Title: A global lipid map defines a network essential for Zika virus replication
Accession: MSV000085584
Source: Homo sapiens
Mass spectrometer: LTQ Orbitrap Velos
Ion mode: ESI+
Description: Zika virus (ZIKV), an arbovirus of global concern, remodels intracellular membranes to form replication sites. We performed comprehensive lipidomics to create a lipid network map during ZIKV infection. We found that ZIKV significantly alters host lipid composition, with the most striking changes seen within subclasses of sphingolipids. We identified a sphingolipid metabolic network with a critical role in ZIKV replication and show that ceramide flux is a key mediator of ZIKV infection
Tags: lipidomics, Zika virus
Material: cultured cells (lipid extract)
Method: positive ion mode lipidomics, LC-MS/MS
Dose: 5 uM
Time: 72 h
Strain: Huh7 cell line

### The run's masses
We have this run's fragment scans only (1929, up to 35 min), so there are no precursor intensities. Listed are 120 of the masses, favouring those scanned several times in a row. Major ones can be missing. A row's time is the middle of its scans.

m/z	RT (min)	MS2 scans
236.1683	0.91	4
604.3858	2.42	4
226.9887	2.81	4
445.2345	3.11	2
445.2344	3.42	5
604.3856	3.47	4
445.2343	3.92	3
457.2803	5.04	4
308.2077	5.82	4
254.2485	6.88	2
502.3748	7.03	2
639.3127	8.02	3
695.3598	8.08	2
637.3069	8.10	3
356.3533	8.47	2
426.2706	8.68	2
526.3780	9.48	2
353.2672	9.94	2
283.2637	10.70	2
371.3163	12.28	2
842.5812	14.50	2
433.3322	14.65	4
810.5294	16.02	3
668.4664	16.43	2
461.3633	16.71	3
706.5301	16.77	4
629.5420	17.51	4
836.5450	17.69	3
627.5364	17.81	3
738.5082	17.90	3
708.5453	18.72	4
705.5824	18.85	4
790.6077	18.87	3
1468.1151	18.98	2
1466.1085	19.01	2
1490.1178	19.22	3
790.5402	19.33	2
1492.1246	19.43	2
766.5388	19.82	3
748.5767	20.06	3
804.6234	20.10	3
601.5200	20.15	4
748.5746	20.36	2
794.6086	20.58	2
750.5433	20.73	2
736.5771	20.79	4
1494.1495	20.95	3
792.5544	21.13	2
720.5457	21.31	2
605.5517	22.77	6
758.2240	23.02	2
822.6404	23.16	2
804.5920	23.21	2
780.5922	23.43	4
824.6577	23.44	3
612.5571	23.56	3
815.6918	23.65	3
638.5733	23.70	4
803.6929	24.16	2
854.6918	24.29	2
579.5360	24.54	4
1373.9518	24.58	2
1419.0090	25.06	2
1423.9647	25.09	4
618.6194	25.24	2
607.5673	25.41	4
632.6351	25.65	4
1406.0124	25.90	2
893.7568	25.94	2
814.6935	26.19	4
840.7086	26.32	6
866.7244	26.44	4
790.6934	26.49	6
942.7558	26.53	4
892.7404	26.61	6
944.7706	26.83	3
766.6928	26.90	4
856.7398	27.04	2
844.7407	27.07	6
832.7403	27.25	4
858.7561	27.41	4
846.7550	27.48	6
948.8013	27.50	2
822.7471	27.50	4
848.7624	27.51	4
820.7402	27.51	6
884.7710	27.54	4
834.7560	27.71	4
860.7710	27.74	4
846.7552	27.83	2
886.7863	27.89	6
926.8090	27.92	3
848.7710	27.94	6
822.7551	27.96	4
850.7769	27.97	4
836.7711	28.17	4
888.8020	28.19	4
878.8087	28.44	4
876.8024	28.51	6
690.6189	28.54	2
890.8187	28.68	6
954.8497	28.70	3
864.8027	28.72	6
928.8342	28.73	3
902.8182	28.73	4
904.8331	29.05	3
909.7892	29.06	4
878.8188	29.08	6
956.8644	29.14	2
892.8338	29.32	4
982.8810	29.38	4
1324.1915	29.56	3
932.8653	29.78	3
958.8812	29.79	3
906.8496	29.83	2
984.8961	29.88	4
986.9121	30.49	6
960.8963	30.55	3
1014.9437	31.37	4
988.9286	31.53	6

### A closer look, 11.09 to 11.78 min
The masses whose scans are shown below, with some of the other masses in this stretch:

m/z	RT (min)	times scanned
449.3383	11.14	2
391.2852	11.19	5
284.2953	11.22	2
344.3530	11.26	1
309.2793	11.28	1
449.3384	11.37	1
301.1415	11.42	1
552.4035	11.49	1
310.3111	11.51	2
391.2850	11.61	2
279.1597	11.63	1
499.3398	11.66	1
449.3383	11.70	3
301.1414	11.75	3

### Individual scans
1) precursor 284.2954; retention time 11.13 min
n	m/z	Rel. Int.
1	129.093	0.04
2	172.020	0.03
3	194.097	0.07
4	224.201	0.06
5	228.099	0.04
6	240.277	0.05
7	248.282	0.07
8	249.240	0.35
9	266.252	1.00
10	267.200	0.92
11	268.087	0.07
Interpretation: Tentative composition C18H38NO+. Some main peaks are unassigned, so the spectrum may be mixed.

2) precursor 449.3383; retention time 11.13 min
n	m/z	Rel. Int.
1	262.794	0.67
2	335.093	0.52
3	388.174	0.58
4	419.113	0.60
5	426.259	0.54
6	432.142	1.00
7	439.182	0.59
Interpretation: Tentative composition C26H45N2O4+. A better scan would help confirm this.

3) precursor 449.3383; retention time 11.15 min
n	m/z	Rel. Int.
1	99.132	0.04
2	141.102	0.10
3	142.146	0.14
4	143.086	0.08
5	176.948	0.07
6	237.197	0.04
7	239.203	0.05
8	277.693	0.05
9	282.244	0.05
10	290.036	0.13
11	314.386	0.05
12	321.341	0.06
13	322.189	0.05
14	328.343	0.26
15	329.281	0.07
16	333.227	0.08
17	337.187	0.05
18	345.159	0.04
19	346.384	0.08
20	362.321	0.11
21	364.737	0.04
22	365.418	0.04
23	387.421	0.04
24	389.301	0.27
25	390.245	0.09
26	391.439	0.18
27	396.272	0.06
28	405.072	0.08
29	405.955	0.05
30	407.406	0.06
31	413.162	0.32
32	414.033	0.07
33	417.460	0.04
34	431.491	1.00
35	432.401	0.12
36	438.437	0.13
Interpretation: Tentative composition C26H45N2O4+. A better scan would help confirm this. Some main peaks are unassigned, so the spectrum may be mixed.

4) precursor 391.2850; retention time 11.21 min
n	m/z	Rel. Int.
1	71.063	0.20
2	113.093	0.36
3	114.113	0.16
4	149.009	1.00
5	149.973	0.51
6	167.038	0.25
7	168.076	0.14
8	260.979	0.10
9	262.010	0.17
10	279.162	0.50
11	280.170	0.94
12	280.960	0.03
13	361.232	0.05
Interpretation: Ion C24H39O4+, likely [M+H]+ of C24H38O4; structure open. Some main peaks are unassigned, so the spectrum may be mixed.

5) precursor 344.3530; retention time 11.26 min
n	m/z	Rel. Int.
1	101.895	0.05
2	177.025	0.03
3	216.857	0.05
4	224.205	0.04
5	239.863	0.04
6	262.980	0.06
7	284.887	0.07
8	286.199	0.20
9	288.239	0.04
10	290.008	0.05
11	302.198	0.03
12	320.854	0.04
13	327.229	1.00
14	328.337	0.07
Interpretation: Tentative composition C21H46NO2+. Some main peaks are unassigned, so the spectrum may be mixed.

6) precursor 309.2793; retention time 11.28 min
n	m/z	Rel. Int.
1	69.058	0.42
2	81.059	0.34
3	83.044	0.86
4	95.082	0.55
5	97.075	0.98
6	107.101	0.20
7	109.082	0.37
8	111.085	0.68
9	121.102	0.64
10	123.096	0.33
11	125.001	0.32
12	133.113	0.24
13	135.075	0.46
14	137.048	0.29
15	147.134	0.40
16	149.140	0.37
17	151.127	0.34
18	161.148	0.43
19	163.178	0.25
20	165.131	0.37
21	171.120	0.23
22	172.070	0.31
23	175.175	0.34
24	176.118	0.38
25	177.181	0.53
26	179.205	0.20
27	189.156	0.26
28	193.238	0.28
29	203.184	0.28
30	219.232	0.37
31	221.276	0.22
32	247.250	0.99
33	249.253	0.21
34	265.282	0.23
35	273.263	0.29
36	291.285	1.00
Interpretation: Tentative composition C20H37O2+. Some main peaks are unassigned, so the spectrum may be mixed.

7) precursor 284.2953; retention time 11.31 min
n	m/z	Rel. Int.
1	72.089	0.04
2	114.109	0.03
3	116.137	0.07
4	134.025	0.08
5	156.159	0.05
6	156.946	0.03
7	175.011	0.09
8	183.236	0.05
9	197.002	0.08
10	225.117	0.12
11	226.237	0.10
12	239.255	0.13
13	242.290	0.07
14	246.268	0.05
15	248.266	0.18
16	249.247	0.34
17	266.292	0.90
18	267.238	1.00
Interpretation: The ion is C18H38NO+. Some main peaks are unassigned, so the spectrum may be mixed.

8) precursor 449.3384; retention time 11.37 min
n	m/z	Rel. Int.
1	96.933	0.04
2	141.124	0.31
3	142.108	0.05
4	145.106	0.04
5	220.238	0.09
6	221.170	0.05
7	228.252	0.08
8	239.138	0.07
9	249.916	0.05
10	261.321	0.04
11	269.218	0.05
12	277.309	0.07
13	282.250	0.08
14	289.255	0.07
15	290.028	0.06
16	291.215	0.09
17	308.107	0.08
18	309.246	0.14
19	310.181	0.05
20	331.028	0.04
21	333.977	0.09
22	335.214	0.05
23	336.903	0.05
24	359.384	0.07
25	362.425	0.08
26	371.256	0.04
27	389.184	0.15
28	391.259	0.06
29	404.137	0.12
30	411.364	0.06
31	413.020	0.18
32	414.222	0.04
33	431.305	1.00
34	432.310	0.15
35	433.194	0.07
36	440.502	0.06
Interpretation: Tentative composition C26H45N2O4+.

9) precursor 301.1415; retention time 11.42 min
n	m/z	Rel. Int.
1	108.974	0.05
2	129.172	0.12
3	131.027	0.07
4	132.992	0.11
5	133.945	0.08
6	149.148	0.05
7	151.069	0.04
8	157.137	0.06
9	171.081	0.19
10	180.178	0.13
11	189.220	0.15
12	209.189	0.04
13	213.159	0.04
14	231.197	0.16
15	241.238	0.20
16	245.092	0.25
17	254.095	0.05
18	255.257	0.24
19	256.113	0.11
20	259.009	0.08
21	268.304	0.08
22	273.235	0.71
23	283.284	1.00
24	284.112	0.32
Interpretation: The ion is C16H22NaO4+. A better scan would help confirm this.

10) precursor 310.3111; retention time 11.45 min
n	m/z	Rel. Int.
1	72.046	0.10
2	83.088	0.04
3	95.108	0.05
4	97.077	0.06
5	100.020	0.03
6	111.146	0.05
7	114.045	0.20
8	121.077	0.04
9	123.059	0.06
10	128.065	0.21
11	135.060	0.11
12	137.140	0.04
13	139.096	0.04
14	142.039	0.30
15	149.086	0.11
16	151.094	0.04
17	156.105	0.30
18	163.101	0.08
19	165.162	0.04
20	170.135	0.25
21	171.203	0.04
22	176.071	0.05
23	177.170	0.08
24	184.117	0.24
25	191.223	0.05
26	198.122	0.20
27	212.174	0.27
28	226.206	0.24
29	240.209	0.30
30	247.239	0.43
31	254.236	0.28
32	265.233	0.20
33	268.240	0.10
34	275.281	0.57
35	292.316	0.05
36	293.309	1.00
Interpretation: Tentative composition C20H40NO+. Some main peaks are unassigned, so the spectrum may be mixed.

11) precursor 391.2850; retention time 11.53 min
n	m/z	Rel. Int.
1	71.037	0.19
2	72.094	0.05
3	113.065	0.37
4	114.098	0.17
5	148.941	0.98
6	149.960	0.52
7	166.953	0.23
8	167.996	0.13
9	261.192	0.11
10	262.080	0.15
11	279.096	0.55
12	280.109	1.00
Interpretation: Tentative composition C24H39O4+. A better scan would help confirm this. Some main peaks are unassigned, so the spectrum may be mixed.

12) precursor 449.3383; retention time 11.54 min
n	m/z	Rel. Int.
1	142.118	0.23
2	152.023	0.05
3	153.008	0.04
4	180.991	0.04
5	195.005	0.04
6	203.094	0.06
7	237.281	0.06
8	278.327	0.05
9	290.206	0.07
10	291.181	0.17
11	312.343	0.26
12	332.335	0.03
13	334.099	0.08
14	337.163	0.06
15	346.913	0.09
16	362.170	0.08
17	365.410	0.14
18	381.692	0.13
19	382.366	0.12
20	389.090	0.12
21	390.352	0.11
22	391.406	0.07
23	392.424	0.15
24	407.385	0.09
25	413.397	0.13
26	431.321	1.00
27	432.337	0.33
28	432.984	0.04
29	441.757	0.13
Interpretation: Tentative composition C26H45N2O4+. Some main peaks are unassigned, so the spectrum may be mixed.

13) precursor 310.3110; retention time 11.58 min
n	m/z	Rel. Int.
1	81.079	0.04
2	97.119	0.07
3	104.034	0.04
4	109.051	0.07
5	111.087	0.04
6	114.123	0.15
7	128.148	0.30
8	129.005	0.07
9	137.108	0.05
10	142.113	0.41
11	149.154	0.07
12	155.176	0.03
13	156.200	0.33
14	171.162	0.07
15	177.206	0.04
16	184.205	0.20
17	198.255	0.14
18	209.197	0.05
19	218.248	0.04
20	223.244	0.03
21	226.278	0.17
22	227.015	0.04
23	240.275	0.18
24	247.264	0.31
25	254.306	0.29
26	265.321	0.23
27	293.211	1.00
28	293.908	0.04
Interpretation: Tentative composition C20H40NO+. A better scan would help confirm this. Some main peaks are unassigned, so the spectrum may be mixed.

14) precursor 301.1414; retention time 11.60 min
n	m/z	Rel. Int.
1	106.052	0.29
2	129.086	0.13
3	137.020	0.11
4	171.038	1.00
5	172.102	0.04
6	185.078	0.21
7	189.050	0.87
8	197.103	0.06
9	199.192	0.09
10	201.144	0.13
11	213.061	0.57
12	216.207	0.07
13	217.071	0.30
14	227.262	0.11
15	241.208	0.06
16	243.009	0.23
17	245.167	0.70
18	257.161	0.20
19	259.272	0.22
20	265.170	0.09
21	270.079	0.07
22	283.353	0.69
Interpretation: The ion is C16H22NaO4+. A better scan would help confirm this. Some main peaks are unassigned, so the spectrum may be mixed.

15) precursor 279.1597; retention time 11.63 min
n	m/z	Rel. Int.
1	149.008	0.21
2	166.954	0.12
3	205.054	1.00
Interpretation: The ion is C16H23O4+. A better scan would help confirm this. Some main peaks are unassigned, so the spectrum may be mixed.

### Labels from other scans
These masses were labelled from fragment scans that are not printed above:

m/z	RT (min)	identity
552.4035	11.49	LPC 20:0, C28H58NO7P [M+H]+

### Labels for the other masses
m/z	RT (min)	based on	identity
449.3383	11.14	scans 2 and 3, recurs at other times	tentatively C26H45N2O4+ (perhaps background, or a peak's tail)
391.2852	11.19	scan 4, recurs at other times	probably C24H38O4 [M+H]+ (the spectrum may be mixed) (perhaps background, or a peak's tail)
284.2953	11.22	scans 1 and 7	tentatively C18H38NO+ (the spectrum may be mixed)
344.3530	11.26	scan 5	tentatively C21H46NO2+ (the spectrum may be mixed)
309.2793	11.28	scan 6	tentatively C20H37O2+ (the spectrum may be mixed)
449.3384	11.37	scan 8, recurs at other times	tentatively C26H45N2O4+ (perhaps background, or a peak's tail)
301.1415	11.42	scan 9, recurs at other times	probably C16H22NaO4+ (perhaps background, or a peak's tail)
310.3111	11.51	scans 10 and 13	tentatively C20H40NO+ (the spectrum may be mixed)
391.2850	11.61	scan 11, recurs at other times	tentatively C24H39O4+ (the spectrum may be mixed) (perhaps background, or a peak's tail)
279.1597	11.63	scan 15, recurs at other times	probably C16H23O4+ (the spectrum may be mixed) (perhaps background, or a peak's tail)
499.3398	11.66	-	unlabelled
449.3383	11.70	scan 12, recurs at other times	tentatively C26H45N2O4+ (the spectrum may be mixed) (perhaps background, or a peak's tail)
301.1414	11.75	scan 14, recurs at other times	probably C16H22NaO4+ (the spectrum may be mixed) (perhaps background, or a peak's tail)